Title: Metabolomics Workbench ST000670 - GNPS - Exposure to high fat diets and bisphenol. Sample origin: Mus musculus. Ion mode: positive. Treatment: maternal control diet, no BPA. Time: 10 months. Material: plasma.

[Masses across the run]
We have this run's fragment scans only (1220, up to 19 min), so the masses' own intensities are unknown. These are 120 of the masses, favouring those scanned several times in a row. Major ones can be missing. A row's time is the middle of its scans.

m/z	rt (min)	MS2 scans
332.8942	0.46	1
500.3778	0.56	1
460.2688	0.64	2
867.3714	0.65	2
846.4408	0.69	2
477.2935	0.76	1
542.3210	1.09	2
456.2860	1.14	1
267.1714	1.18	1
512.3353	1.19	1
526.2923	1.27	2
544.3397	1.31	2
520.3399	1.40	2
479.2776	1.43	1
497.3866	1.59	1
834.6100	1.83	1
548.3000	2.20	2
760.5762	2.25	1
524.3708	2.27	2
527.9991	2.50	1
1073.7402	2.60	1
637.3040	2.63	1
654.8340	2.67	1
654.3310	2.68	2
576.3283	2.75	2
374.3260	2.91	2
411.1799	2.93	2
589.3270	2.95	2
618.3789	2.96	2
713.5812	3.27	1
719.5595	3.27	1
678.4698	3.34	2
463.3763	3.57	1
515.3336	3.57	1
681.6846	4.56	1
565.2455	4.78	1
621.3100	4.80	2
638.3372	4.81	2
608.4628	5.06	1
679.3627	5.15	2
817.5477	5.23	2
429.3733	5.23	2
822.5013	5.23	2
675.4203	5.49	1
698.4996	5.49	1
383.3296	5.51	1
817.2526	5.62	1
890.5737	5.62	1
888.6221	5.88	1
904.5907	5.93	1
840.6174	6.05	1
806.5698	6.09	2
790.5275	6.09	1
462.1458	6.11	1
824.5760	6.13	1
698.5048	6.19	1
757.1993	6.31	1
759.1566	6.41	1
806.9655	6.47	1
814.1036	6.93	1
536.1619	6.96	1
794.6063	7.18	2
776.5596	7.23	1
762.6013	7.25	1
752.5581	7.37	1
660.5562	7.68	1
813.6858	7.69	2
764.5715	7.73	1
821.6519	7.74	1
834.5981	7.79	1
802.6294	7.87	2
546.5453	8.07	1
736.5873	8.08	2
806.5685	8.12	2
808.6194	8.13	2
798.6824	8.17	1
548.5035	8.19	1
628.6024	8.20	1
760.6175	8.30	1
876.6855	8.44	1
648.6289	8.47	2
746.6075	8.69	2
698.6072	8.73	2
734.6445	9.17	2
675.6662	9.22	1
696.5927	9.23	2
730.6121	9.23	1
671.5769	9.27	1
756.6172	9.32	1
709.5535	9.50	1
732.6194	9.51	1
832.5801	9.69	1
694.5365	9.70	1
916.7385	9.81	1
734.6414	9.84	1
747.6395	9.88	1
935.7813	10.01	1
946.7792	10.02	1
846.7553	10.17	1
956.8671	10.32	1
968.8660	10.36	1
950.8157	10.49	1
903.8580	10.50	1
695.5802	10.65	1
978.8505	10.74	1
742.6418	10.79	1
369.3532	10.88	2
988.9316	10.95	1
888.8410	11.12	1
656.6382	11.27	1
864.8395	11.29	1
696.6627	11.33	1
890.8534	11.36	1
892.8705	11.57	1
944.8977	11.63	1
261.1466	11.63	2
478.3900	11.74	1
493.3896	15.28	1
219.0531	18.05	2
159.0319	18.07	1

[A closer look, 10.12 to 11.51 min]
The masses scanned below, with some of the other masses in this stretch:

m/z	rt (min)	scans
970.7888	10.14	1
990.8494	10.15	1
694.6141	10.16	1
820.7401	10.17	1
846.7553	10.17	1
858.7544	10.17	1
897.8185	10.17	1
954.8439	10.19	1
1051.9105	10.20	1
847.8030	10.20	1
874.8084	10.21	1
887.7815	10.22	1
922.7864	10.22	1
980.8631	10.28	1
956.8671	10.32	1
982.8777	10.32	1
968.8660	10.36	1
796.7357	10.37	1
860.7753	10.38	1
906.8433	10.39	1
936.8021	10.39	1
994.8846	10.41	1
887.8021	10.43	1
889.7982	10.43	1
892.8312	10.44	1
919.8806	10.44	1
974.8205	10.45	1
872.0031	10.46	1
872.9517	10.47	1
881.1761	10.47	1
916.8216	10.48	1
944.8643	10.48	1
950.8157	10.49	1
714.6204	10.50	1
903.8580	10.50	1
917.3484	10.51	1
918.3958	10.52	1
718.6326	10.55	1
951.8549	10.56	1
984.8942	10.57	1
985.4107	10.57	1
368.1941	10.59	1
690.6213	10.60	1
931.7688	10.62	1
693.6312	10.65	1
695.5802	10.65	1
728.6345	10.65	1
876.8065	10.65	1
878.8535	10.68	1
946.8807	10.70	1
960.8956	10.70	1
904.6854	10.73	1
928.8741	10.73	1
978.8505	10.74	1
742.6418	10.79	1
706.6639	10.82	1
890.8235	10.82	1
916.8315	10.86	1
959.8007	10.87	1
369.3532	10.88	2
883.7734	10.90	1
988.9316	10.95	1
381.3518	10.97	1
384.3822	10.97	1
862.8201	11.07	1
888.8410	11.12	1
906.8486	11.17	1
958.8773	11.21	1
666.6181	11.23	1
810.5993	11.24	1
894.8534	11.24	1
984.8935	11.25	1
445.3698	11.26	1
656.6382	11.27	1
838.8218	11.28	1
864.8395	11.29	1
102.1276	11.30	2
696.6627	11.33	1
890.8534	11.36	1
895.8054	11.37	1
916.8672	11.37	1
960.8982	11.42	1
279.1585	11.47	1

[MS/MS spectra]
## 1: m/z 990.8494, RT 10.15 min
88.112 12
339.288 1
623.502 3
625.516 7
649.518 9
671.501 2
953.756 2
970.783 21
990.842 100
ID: Ion formula probably C64H112NO6+. Confidence 0.61.
Assigned peaks:
- 990.842 precursor
- 649.518 C43H69O4+
- 625.516 C41H69O4+
- 623.502 C41H67O4+
- 339.288 C21H39O3+

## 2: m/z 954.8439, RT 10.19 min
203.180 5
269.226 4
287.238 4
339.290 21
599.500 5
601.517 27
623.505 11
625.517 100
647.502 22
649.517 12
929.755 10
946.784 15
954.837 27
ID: C61H112NO6+; most likely C61H108O6 as [M+NH4]+. No structure assigned. Confidence 0.74. Likely class: Glycerolipids.
Assigned peaks:
- 954.837 precursor
- 625.517 C41H69O4+
- 601.517 C39H69O4+
- 599.500 C39H67O4+
- 339.290 C21H39O3+
- 287.238 C20H31O+
- 269.226 C20H29+
- 203.180 C15H23+

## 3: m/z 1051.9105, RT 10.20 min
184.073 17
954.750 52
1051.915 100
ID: Ion formula probably C63H124N2O7P+.

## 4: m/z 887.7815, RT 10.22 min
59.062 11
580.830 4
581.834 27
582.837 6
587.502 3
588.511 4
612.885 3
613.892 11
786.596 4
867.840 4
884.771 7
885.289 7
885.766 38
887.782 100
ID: Ion formula probably C55H103N2O6+. This ion alone may not settle the call.

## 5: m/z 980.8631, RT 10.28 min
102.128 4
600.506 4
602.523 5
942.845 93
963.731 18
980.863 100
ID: Ion formula probably C63H114NO6+. Confidence 0.80. Likely class: Glycerolipids.
Assigned peaks:
- 980.863 precursor
- 942.845 C60H112NO6+

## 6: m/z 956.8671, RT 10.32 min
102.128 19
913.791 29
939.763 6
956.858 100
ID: Ion formula probably C61H114NO6+. This scan alone may not settle the call.

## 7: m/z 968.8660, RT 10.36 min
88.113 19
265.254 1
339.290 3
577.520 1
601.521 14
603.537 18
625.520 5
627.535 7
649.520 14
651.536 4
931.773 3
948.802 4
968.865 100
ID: Ion formula probably C62H114NO6+. Confidence 0.81.
Assigned peaks:
- 968.865 precursor
- 627.535 C41H71O4+
- 625.520 C41H69O4+
- 603.537 C39H71O4+
- 601.521 C39H69O4+
- 577.520 C37H69O4+
- 339.290 C21H39O3+
- 265.254 C18H33O+

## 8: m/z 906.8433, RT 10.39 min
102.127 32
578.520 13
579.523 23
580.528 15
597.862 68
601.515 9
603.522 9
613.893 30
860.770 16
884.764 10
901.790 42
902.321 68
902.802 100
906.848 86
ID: Ion formula probably C57H110NO6+. What was isolated is the M+2 isotope of that ion.

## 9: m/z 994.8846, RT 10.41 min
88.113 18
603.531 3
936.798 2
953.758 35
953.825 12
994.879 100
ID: Ion formula probably C64H116NO6+. This scan alone may not settle the call.

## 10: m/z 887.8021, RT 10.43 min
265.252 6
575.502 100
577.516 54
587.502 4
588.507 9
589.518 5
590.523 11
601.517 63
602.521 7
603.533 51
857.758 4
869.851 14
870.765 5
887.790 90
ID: C57H107O6+; most likely C57H106O6 as [M+H]+. No structure assigned. Confidence 0.74.
Assigned peaks:
- 857.758 C55H101O6+
- 603.533 C39H71O4+
- 601.517 C39H69O4+
- 590.523 C38H70O4+•
- 589.518 C38H69O4+
- 587.502 C38H67O4+
- 577.516 C37H69O4+
- 575.502 C37H67O4+
- 265.252 C18H33O+

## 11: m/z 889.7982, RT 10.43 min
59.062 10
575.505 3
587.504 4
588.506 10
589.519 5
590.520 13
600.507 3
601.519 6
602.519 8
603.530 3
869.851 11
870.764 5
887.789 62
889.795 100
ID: Composition C55H105N2O6+; not identified further. This ion alone may not settle the call.

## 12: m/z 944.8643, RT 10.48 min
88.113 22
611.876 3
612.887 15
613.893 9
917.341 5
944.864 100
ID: Composition C60H114NO6+; not identified further. This scan alone may not settle the call.

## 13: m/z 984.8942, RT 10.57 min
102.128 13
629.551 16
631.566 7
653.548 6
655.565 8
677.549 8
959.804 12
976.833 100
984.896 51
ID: Ion formula probably C63H118NO6+. Some main peaks are unassigned, so the spectrum may be mixed.

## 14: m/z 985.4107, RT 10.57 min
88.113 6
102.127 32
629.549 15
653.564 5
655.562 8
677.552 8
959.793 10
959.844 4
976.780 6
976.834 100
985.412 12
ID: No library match. No confident formula. Low-mass fragments fit 102.127 C6H16N+, 88.113 C5H14N+.

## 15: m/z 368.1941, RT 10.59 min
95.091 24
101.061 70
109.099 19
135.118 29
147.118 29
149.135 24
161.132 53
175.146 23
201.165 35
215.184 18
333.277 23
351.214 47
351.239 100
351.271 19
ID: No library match. No confident formula. Low-mass fragments fit 161.132 C12H17+, 147.118 C11H15+, 101.061 C5H9O2+.

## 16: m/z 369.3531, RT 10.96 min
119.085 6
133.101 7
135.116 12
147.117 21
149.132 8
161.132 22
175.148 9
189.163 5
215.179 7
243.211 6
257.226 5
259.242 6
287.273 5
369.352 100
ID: Composition C27H45+; not identified further. Confidence 1.00. Likely class: Steroids and steroid derivatives.
Assigned peaks:
- 369.352 precursor
- 287.273 C21H35+
- 259.242 C19H31+
- 257.226 C19H29+
- 243.211 C18H27+
- 215.179 C16H23+
- 189.163 C14H21+
- 175.148 C13H19+
- 161.132 C12H17+
- 149.132 C11H17+
- 147.117 C11H15+
- 135.116 C10H15+
- 133.101 C10H13+
- 119.085 C9H11+

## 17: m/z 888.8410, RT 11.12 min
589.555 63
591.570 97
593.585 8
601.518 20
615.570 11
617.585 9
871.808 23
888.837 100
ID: Ion formula probably C57H110NO5+.
Assigned peaks:
- 888.837 precursor
- 871.808 C57H107O5+
- 617.585 C41H77O3+
- 615.570 C41H75O3+
- 593.585 C39H77O3+
- 591.570 C39H75O3+
- 589.555 C39H73O3+

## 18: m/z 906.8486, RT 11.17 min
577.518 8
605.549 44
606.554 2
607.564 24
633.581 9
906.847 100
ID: triacylglycerol; TG 54:1; C57H108O6; [M+NH4]+.
Assigned peaks:
- 906.847 precursor
- 633.581 C41H77O4+
- 607.564 C39H75O4+
- 605.549 C39H73O4+
- 577.518 C37H69O4+

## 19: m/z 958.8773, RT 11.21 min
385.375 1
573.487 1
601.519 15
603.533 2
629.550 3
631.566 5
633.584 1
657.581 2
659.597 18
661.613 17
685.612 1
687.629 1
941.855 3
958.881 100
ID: triacylglycerol; TG 58:3; C61H112O6; [M+NH4]+.
Assigned peaks:
- 958.881 precursor
- 941.855 C61H113O6+
- 687.629 C45H83O4+
- 685.612 C45H81O4+
- 661.613 C43H81O4+
- 659.597 C43H79O4+
- 657.581 C43H77O4+
- 633.584 C41H77O4+
- 631.566 C41H75O4+
- 629.550 C41H73O4+
- 603.533 C39H71O4+
- 601.519 C39H69O4+
- 573.487 C37H65O4+

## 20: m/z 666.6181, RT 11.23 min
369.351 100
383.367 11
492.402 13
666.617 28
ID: cholesteryl ester; CE 18:2; C45H76O2; [M+NH4]+.
Assigned peaks:
- 666.617 precursor
- 383.367 C28H47+
- 369.351 C27H45+

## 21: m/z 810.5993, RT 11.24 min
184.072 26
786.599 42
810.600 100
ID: PC 38:4, C46H84NO8P, [M+H]+; phosphatidylcholine by its class-specific fragments.
Assigned peaks:
- 810.600 precursor
- 184.072 C5H15NO4P+

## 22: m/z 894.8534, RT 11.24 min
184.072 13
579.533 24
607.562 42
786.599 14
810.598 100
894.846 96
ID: [M+NH4]+ of TG 53:0, C56H108O6 (rule-based lipid annotation). Only the total of carbons and double bonds is known.
Assigned peaks:
- 894.846 precursor
- 607.562 C39H75O4+
- 579.533 C37H71O4+

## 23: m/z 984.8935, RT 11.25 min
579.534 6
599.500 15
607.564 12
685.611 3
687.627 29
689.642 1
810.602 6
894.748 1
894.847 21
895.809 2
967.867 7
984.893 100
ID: Composition C63H118NO6+; not identified further. Confidence 0.92. Likely class: Glycerolipids.
Assigned peaks:
- 984.893 precursor
- 967.867 C63H115O6+
- 895.809 C59H107O5+
- 689.642 C45H85O4+
- 687.627 C45H83O4+
- 685.611 C45H81O4+
- 607.564 C39H75O4+
- 599.500 C39H67O4+
- 579.534 C37H71O4+

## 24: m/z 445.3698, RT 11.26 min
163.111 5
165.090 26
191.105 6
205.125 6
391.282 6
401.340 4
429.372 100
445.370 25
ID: Ion formula probably C29H49O3+. This scan alone may not settle the call.

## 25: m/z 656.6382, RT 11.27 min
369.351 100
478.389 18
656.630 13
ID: [M+NH4]+ of CE 17:0, C44H78O2. Confidence 0.91.
Assigned peaks:
- 656.630 precursor
- 369.351 C27H45+

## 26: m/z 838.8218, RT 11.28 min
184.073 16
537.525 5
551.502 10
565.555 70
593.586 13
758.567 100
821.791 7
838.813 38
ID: Composition C53H108NO5+; not identified further.

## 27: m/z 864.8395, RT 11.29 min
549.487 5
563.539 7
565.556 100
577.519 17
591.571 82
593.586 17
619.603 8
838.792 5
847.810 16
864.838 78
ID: Ion formula probably C55H110NO5+.
Assigned peaks:
- 864.838 precursor
- 847.810 C55H107O5+
- 619.603 C41H79O3+
- 593.586 C39H77O3+
- 591.571 C39H75O3+
- 565.556 C37H73O3+
- 563.539 C37H71O3+

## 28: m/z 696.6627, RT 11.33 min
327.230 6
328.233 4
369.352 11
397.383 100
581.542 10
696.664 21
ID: [M+NH4]+ of C47H82O2: SE 29:1/18:1, CCCCCCCCC=CCCCCCCCC(=O)OC1CCC2(C)C(=CCC3C2CCC2(C)C(C(C)CCC(CC)C(C)C)CCC32)C1, or an isomer much like it. Confidence 0.96. Likely class: Steroids and steroid derivatives.
Structure candidates for C47H82O2 [M+NH4]+, most likely first:
- SE 29:1/18:1, CCCCCCCCC=CCCCCCCCC(=O)OC1CCC2(C)C(=CCC3C2CCC2(C)C(C(C)CCC(CC)C(C)C)CCC32)C1: 0.28
- something else: 0.72
Assigned peaks:
- 696.664 precursor
- 397.383 C29H49+
- 369.352 C27H45+
- 327.230 C22H31O2+

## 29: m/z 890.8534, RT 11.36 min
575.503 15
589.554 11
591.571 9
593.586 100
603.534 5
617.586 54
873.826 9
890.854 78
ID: Ion formula probably C57H112NO5+.
Assigned peaks:
- 890.854 precursor
- 873.826 C57H109O5+
- 617.586 C41H77O3+
- 593.586 C39H77O3+
- 591.571 C39H75O3+
- 589.554 C39H73O3+

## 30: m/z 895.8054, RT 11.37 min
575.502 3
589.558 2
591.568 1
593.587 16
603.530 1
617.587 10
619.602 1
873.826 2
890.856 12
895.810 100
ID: Ion formula probably C57H108NaO5+.
Assigned peaks:
- 895.810 precursor
- 593.587 C39H77O3+
- 589.558 C39H73O3+

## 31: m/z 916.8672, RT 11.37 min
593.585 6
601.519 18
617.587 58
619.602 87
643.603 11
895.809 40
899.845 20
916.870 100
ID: Ion formula probably C59H114NO5+.
Assigned peaks:
- 916.870 precursor
- 899.845 C59H111O5+
- 643.603 C43H79O3+
- 619.602 C41H79O3+
- 617.587 C41H77O3+
- 593.585 C39H77O3+

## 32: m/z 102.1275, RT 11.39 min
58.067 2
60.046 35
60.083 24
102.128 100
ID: Ion formula probably C6H16N+.

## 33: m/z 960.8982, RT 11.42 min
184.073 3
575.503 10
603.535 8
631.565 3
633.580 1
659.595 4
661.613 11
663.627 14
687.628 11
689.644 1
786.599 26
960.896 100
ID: triacylglycerol; TG 58:2; C61H114O6; [M+NH4]+.
Assigned peaks:
- 960.896 precursor
- 689.644 C45H85O4+
- 687.628 C45H83O4+
- 663.627 C43H83O4+
- 661.613 C43H81O4+
- 659.595 C43H79O4+
- 633.580 C41H77O4+
- 631.565 C41H75O4+
- 603.535 C39H71O4+
- 575.503 C37H67O4+

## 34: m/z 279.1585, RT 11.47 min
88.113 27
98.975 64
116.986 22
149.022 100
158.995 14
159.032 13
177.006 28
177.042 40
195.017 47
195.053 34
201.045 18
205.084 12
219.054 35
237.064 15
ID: Composition C16H23O4+; not identified further. Some main peaks are unassigned, so the spectrum may be mixed.

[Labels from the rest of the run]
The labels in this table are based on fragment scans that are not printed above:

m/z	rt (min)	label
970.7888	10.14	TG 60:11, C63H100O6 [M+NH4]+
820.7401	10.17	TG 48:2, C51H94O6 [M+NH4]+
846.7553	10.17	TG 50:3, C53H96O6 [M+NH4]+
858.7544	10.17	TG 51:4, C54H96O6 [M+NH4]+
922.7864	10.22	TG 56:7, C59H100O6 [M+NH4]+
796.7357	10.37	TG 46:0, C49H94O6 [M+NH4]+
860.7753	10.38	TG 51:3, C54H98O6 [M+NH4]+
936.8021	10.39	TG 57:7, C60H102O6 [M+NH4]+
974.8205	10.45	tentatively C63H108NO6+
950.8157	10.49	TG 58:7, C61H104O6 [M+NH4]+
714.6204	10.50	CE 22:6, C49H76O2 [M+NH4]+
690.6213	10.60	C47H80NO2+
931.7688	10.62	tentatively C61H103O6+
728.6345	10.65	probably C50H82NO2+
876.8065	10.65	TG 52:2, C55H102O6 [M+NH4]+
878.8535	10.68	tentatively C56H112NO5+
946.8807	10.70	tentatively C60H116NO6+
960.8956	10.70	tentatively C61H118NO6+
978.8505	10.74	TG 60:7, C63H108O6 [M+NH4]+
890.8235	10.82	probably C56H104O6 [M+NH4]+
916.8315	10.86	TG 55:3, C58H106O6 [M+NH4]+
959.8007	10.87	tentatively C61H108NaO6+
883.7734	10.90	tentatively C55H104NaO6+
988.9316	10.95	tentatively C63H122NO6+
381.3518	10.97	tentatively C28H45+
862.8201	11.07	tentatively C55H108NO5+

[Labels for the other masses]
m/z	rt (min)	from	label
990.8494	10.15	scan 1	tentatively C64H112NO6+
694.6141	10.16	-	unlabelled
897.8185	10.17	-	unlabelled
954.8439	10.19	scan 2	probably C61H108O6 [M+NH4]+
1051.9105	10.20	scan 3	tentatively C63H124N2O7P+
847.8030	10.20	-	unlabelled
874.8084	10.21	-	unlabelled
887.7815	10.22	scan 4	tentatively C55H103N2O6+
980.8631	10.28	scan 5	tentatively C63H114NO6+
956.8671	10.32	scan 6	tentatively C61H114NO6+
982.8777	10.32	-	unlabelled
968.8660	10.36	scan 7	tentatively C62H114NO6+
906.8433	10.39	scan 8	perhaps an isotope peak of C57H110NO6+
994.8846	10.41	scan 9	tentatively C64H116NO6+
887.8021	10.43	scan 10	probably C57H106O6 [M+H]+
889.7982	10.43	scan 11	probably C55H105N2O6+
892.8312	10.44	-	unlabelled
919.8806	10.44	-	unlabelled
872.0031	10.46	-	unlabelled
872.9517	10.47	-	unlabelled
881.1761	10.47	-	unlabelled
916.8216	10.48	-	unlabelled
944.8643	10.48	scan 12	probably C60H114NO6+
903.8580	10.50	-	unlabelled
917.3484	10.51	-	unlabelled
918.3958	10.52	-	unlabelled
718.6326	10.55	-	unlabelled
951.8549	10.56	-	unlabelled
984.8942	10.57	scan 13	tentatively C63H118NO6+ (the spectrum may be mixed)
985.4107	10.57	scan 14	unlabelled
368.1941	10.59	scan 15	unlabelled
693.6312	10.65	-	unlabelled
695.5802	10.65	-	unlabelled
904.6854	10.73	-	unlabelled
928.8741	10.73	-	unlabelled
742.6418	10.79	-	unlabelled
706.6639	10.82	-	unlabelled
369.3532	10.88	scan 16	C27H45+
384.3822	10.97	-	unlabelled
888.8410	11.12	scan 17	tentatively C57H110NO5+
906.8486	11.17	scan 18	TG 54:1, C57H108O6 [M+NH4]+
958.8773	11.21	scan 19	TG 58:3, C61H112O6 [M+NH4]+
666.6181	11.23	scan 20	CE 18:2, C45H76O2 [M+NH4]+
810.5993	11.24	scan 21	PC 38:4, C46H84NO8P [M+H]+
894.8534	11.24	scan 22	TG 53:0, C56H108O6 [M+NH4]+
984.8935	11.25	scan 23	C63H118NO6+
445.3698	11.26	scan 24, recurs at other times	tentatively C29H49O3+ (perhaps background, or a peak's tail)
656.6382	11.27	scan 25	CE 17:0, C44H78O2 [M+NH4]+
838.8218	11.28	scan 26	probably C53H108NO5+
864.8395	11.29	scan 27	tentatively C55H110NO5+
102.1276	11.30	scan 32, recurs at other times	tentatively C6H16N+ (perhaps background, or a peak's tail)
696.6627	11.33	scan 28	SE 29:1/18:1 or an isomer, C47H82O2 [M+NH4]+
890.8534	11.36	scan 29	tentatively C57H112NO5+
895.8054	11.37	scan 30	tentatively C57H108NaO5+
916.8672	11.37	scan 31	tentatively C59H114NO5+
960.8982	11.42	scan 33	TG 58:2, C61H114O6 [M+NH4]+
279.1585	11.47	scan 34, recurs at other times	probably C16H23O4+ (the spectrum may be mixed) (perhaps background, or a peak's tail)